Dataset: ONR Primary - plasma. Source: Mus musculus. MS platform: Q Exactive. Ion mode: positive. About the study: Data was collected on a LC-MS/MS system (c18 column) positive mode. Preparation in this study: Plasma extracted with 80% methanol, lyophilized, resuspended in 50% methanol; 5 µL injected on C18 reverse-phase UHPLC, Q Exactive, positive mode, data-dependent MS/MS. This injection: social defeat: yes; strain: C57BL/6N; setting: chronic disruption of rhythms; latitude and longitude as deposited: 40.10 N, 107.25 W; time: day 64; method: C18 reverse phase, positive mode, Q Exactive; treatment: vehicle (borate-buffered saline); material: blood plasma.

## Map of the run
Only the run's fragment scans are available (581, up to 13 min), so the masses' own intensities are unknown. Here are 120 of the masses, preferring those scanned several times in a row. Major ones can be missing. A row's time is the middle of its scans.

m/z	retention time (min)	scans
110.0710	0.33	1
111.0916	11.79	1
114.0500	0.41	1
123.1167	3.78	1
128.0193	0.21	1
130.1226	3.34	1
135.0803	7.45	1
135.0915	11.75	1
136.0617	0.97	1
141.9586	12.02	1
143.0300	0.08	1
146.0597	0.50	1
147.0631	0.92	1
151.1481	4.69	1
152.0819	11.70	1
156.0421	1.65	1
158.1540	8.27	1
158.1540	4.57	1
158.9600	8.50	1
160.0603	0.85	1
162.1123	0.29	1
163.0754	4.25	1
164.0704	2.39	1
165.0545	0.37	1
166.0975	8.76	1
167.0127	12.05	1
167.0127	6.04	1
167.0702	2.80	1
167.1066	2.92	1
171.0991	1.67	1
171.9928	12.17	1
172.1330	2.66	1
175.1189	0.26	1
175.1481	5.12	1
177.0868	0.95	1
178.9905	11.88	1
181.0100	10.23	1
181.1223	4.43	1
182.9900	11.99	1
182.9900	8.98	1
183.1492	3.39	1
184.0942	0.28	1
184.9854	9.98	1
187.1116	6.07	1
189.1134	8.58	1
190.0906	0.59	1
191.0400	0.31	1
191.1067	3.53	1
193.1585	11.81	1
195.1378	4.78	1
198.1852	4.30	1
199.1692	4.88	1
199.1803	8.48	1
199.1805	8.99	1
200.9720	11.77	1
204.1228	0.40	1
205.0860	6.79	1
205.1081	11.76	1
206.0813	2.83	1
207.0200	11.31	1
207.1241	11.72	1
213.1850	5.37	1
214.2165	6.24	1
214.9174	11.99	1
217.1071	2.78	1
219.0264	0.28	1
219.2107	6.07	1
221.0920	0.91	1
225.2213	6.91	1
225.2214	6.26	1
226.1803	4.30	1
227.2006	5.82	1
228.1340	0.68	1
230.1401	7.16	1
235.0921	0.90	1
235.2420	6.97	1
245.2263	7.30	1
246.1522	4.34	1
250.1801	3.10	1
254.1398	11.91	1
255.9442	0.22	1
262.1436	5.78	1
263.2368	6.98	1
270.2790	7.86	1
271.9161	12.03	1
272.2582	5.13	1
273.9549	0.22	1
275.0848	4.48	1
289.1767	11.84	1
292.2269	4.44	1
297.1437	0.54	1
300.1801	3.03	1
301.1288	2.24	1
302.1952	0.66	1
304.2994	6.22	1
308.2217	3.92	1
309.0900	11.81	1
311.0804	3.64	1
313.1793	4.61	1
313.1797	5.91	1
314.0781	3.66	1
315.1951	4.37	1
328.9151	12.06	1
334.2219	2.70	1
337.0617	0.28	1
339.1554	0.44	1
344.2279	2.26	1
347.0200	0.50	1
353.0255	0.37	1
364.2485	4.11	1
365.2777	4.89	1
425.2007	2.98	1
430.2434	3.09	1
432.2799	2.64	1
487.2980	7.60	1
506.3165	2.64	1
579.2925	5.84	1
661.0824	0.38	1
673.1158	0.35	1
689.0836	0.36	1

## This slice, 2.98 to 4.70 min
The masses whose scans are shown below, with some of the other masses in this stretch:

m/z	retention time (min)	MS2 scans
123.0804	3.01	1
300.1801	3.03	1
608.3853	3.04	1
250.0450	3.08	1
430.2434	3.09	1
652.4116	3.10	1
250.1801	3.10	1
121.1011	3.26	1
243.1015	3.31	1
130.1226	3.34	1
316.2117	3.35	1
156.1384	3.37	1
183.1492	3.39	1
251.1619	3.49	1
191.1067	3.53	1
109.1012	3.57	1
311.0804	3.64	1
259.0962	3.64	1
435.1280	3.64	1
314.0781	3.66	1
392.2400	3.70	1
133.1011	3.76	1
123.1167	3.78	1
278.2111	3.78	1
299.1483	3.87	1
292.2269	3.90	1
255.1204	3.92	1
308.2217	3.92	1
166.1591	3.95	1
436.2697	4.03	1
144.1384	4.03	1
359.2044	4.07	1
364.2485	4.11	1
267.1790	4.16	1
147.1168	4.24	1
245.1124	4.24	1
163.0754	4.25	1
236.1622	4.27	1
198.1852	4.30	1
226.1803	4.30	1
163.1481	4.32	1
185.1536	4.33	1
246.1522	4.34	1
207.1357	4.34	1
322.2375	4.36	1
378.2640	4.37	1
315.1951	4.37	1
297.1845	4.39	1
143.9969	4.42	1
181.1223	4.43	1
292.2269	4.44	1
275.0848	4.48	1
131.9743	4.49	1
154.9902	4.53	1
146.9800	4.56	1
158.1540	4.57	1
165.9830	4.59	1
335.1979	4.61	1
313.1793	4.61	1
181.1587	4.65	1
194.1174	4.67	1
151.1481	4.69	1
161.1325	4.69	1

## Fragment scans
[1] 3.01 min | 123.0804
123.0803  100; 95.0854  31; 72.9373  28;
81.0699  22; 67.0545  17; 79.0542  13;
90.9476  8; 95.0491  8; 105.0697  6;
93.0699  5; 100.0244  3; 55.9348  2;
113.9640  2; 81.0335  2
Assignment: Composition C8H11O+; not identified further. Estimated probability 1.00.
Peaks: m/z 123.0803 precursor; m/z 105.0697 C8H9+; m/z 95.0854 C7H11+; m/z 95.0491 C6H7O+; m/z 93.0699 C7H9+; m/z 81.0699 C6H9+; m/z 81.0335 C5H5O+; m/z 79.0542 C6H7+; m/z 67.0545 C5H7+

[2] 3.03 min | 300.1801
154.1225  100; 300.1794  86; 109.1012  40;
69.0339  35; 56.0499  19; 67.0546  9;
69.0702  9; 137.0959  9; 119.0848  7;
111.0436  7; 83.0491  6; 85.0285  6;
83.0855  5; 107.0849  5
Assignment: Composition C15H26NO5+; not identified further. Estimated probability 1.00.
Peaks: m/z 300.1794 precursor; m/z 154.1225 C9H16NO+; m/z 137.0959 C9H13O+; m/z 119.0848 C9H11+; m/z 111.0436 C6H7O2+; m/z 109.1012 C8H13+; m/z 107.0849 C8H11+; m/z 85.0285 C4H5O2+; m/z 83.0855 C6H11+; m/z 83.0491 C5H7O+; m/z 69.0702 C5H9+; m/z 69.0339 C4H5O+; m/z 67.0546 C5H7+; m/z 56.0499 C3H6N+

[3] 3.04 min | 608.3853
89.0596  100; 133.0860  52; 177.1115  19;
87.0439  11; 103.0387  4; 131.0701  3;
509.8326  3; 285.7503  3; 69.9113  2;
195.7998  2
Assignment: Best structure, with high confidence: HO-PEG13-OH, OCCOCCOCCOCCOCCOCCOCCOCCOCCOCCOCCOCCOCCO (C26H54O14, [M+NH4]+). Estimated probability 0.97.
Possible structures for C26H54O14 [M+NH4]+ (probability): HO-PEG13-OH, OCCOCCOCCOCCOCCOCCOCCOCCOCCOCCOCCOCCOCCO: 97%; not listed: 3%
Peaks: m/z 177.1115 C8H17O4+ (*CCOCCOCCOCCO); m/z 133.0860 C6H13O3+ (*CCOCCOCCO); m/z 89.0596 C4H9O2+ (*CCOCCO); m/z 87.0439 C4H7O2+

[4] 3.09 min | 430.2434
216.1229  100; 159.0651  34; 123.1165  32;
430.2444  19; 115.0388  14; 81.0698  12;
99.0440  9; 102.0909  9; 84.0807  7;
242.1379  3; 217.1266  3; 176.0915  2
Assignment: Composition C21H36NO8+; not identified further. Estimated probability 0.99.
Peaks: m/z 430.2444 precursor; m/z 216.1229 C10H18NO4+; m/z 159.0651 C7H11O4+; m/z 123.1165 C9H15+; m/z 115.0388 C5H7O3+; m/z 102.0909 C5H12NO+; m/z 99.0440 C5H7O2+; m/z 84.0807 C5H10N+; m/z 81.0698 C6H9+

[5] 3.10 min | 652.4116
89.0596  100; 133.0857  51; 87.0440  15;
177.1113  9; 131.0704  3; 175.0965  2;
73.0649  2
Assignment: [M+NH4]+ of C28H58O15. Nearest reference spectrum HO-PEG14-OH, OCCOCCOCCOCCOCCOCCOCCOCCOCCOCCOCCOCCOCCOCCO; the fit is partial, so an isomer is as likely.
Peaks: m/z 177.1113 C8H17O4+; m/z 175.0965 C8H15O4+; m/z 133.0857 C6H13O3+; m/z 131.0704 C6H11O3+; m/z 89.0596 C4H9O2+; m/z 87.0440 C4H7O2+; m/z 73.0649 C4H9O+

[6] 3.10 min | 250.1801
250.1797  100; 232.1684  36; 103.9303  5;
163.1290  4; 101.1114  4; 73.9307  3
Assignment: Composition C15H24NO2+; not identified further. Estimated probability 0.97.
Peaks: m/z 250.1797 precursor; m/z 232.1684 C15H22NO+

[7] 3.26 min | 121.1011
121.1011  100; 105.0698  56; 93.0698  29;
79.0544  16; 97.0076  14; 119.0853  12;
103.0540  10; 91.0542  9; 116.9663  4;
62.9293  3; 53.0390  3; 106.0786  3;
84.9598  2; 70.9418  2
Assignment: Composition C9H13+; not identified further. Estimated probability 1.00.
Peaks: m/z 121.1011 precursor; m/z 105.0698 C8H9+; m/z 93.0698 C7H9+; m/z 91.0542 C7H7+; m/z 79.0544 C6H7+; m/z 53.0390 C4H5+

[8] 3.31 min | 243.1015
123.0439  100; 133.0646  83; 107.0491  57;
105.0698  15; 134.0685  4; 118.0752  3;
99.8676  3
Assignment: Best structure, with high confidence: Equol, Oc1ccc(C2COc3cc(O)ccc3C2)cc1 (C15H14O3, [M+H]+). Estimated probability 0.90.
Possible structures for C15H14O3 [M+H]+ (probability): Equol, Oc1ccc(C2COc3cc(O)ccc3C2)cc1: 90%; not listed: 10%
Peaks: m/z 133.0646 C9H9O+; m/z 123.0439 C7H7O2+; m/z 107.0491 C7H7O+ hydroxybenzyl; m/z 105.0698 C8H9+

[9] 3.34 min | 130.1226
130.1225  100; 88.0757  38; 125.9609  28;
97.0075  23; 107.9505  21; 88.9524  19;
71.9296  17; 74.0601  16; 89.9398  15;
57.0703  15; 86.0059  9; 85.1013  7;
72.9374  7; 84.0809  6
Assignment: C7H16NO+; most likely C7H15NO as [M+H]+. No structure assigned.

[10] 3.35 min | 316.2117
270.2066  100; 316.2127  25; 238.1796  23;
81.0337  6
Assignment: C16H30NO5+; most likely C16H29NO5 as [M+H]+. No structure assigned. Estimated probability 0.79. Class: Carboxylic acids and derivatives.
Peaks: m/z 316.2127 precursor; m/z 270.2066 C15H28NO3+; m/z 238.1796 C14H24NO2+; m/z 81.0337 C5H5O+

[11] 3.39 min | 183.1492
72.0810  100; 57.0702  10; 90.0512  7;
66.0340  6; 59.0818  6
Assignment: C10H19N2O+; most likely C10H18N2O as [M+H]+. No structure assigned. Estimated probability 0.90.
Peaks: m/z 72.0810 C4H10N+; m/z 66.0340 C4H4N+; m/z 57.0702 C4H9+

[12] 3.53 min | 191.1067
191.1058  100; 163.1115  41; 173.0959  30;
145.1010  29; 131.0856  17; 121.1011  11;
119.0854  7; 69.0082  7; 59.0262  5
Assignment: Composition C12H15O2+; not identified further. Estimated probability 1.00.
Peaks: m/z 191.1058 precursor; m/z 173.0959 C12H13O+; m/z 163.1115 C11H15O+; m/z 145.1010 C11H13+; m/z 131.0856 C10H11+; m/z 121.1011 C9H13+; m/z 119.0854 C9H11+

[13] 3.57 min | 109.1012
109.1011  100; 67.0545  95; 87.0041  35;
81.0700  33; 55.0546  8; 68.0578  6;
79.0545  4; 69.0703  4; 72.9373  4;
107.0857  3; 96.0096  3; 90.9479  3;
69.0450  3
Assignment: Composition C8H13+; not identified further. Estimated probability 1.00.
Peaks: m/z 109.1011 precursor; m/z 81.0700 C6H9+; m/z 79.0545 C6H7+; m/z 67.0545 C5H7+; m/z 55.0546 C4H7+

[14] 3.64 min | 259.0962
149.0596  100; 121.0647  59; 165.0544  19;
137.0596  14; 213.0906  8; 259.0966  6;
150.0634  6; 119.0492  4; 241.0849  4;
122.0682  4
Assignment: Composition C15H15O4+; not identified further. Estimated probability 1.00. Class: Stilbenes.
Peaks: m/z 259.0966 precursor; m/z 213.0906 C14H13O2+; m/z 165.0544 C9H9O3+; m/z 149.0596 C9H9O2+; m/z 137.0596 C8H9O2+; m/z 121.0647 C8H9O+; m/z 119.0492 C8H7O+

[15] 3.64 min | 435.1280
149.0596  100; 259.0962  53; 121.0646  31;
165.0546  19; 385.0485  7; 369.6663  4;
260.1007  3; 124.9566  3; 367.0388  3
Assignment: C21H23O10+; most likely C21H22O10 as [M+H]+. No structure assigned. Estimated probability 0.95.
Possible structures for C21H22O10 [M+H]+ (probability): CC(C(=O)c1ccc(OC2OC(C(=O)O)C(O)C(O)C2O)cc1O)c1ccc(O)cc1: 23%; not listed: 77%
Peaks: m/z 259.0962 C15H15O4+; m/z 165.0546 C9H9O3+; m/z 149.0596 C9H9O2+; m/z 121.0646 C8H9O+

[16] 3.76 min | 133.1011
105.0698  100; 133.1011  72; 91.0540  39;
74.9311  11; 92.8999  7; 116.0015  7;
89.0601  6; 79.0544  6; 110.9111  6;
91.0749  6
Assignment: Composition C10H13+; not identified further. Estimated probability 1.00.
Peaks: m/z 133.1011 precursor; m/z 105.0698 C8H9+; m/z 91.0540 C7H7+; m/z 79.0544 C6H7+

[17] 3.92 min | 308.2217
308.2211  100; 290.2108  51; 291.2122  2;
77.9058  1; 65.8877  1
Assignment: C18H30NO3+; most likely C18H29NO3 as [M+H]+. No structure assigned. Estimated probability 0.80.
Possible structures for C18H29NO3 [M+H]+ (probability): O=C(O)CC1(CN2CC3(CCCCC3)CC2=O)CCCCC1: 26%; not listed: 74%
Peaks: m/z 308.2211 precursor; m/z 290.2108 C18H28NO2+

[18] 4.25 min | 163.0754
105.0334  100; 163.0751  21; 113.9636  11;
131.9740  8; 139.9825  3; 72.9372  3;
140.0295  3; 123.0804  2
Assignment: Composition C10H11O2+; not identified further. Estimated probability 0.92.
Peaks: m/z 163.0751 precursor; m/z 105.0334 C7H5O+

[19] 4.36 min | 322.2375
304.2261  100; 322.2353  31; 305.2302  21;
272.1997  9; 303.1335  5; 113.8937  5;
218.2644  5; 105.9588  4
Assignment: C19H32NO3+; most likely C19H31NO3 as [M+H]+. No structure assigned. This scan alone may not settle the call. Estimated probability 0.92.
Peaks: m/z 322.2353 precursor; m/z 304.2261 C19H30NO2+

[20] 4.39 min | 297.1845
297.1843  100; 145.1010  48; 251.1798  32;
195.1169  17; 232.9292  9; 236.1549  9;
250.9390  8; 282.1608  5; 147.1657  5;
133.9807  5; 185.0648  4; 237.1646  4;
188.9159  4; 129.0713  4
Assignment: Ion formula probably C20H25O2+. Estimated probability 0.76.
Possible structures for C20H26O3 [M+H-H2O]+ (probability): Aquilarabietic acid H, C=C(C)c1ccc2c(c1)C(O)CC1C(C)(C(=O)O)CCCC21C: 6%; CC1=C(C(=O)O)CCC2(C)c3ccc(C(C)(C)O)cc3CCC12: 4%; not listed: 90%
Peaks: m/z 297.1843 precursor; m/z 282.1608 C19H22O2+•; m/z 251.1798 C19H23+; m/z 237.1646 C18H21+; m/z 236.1549 C18H20+•; m/z 195.1169 C15H15+; m/z 145.1010 C11H13+

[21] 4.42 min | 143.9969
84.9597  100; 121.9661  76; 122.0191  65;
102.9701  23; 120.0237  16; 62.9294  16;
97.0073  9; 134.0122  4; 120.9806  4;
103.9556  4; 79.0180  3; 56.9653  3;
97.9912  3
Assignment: Likely inorganic or metal-containing ion. This scan alone may not settle the call. Estimated probability 0.78.

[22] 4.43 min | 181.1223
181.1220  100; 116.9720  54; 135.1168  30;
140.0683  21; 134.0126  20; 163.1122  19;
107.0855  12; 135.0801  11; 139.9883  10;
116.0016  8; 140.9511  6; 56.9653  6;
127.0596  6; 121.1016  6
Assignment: Composition C11H17O2+; not identified further.

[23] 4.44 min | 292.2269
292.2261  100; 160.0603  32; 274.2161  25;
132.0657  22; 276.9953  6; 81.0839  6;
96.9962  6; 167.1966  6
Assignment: Ion formula probably C18H30NO2+.

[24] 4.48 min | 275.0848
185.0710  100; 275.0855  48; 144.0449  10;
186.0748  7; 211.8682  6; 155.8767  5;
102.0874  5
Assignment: Candidate ion formulas, none certain: C14H15N2O2S+ 0.47.

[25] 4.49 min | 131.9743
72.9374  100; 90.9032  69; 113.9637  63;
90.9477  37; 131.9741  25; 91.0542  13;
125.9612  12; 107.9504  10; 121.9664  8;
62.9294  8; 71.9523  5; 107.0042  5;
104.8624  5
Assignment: Likely inorganic or metal-containing ion. Estimated probability 0.80.

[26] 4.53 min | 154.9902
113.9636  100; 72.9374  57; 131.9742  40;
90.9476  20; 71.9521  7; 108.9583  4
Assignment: Likely inorganic or metal-containing ion. Estimated probability 0.80.

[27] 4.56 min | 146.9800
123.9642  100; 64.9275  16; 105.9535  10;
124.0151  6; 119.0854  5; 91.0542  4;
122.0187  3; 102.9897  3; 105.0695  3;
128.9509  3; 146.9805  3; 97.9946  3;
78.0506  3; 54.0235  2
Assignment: Likely inorganic or metal-containing ion. Estimated probability 0.80.

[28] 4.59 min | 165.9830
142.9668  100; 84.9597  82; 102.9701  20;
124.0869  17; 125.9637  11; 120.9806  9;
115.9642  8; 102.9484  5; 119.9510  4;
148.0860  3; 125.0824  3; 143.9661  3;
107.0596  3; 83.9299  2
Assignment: Likely inorganic or metal-containing ion. Estimated probability 0.80.

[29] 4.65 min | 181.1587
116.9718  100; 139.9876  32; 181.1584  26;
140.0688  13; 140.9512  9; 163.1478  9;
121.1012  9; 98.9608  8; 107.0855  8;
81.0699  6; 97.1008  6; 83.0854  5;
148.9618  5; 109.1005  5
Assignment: Composition C12H21O+; not identified further. Much of the strong signal is not assigned to this ion.

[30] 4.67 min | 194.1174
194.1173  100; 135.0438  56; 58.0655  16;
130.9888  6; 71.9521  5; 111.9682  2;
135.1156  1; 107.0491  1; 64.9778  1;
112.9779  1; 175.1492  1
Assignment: Tentatively (4-carboxyphenyl)methyl-trimethylazanium, C[N+](C)(C)Cc1ccc(C(=O)O)cc1 (C11H16NO2, [M]+). Estimated probability 0.57.
Possible structures for C11H16NO2 [M]+ (probability): (4-carboxyphenyl)methyl-trimethylazanium, C[N+](C)(C)Cc1ccc(C(=O)O)cc1: 57%; (3-carboxyphenyl)methyl-trimethylazanium, C[N+](C)(C)Cc1cccc(C(=O)O)c1: 6%; not listed: 37%
Peaks: m/z 194.1173 precursor; m/z 135.0438 C8H7O2+; m/z 58.0655 C3H8N+

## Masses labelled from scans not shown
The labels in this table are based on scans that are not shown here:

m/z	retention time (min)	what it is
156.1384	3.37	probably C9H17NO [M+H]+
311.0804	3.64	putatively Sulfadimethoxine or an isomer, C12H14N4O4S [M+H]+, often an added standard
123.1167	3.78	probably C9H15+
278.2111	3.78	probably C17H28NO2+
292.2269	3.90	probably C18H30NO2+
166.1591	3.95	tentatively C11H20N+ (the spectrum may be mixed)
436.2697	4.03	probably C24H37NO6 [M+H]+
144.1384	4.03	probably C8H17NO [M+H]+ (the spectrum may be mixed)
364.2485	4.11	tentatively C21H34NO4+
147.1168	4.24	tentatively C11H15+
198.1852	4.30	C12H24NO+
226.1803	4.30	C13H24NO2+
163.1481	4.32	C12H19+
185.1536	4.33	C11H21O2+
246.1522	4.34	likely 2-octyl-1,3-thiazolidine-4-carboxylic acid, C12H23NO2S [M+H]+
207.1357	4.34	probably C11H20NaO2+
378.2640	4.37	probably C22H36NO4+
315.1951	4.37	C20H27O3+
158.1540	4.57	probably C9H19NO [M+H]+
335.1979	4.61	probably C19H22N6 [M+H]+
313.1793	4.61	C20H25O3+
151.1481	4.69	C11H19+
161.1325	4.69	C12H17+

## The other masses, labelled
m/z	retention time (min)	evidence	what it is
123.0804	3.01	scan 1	C8H11O+
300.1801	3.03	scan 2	C15H26NO5+
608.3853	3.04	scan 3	HO-PEG13-OH, C26H54O14 [M+NH4]+, usually a lab contaminant
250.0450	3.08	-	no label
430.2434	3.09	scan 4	C21H36NO8+
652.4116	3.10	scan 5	tentatively HO-PEG14-OH or an isomer, C28H58O15 [M+NH4]+, usually a lab contaminant
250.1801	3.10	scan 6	C15H24NO2+
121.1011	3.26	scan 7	C9H13+
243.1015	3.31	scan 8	Equol, C15H14O3 [M+H]+
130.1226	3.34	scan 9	probably C7H15NO [M+H]+
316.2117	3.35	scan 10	probably C16H29NO5 [M+H]+
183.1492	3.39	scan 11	probably C10H18N2O [M+H]+
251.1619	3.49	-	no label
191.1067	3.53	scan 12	C12H15O2+
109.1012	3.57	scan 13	C8H13+
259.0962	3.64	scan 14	C15H15O4+
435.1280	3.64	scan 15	probably C21H22O10 [M+H]+
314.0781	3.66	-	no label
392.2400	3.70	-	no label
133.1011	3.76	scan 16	C10H13+
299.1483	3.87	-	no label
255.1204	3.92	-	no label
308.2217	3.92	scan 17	probably C18H29NO3 [M+H]+
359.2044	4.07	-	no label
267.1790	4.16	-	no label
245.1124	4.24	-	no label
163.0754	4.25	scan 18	C10H11O2+
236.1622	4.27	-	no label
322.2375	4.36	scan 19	probably C19H31NO3 [M+H]+
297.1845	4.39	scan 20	tentatively C20H25O2+
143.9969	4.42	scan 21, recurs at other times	probably an inorganic or metal-containing ion (perhaps background, or a peak's tail)
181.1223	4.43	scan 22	probably C11H17O2+
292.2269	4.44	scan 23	tentatively C18H30NO2+
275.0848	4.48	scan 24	no label
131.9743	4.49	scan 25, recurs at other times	probably an inorganic or metal-containing ion (perhaps background, or a peak's tail)
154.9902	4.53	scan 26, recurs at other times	probably an inorganic or metal-containing ion (perhaps background, or a peak's tail)
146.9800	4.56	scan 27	probably an inorganic or metal-containing ion
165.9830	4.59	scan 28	probably an inorganic or metal-containing ion
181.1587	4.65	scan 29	probably C12H21O+ (the spectrum may be mixed)
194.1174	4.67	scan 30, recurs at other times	tentatively (4-carboxyphenyl)methyl-trimethylazanium, C11H16NO2 [M]+, usually a lab contaminant (perhaps background, or a peak's tail)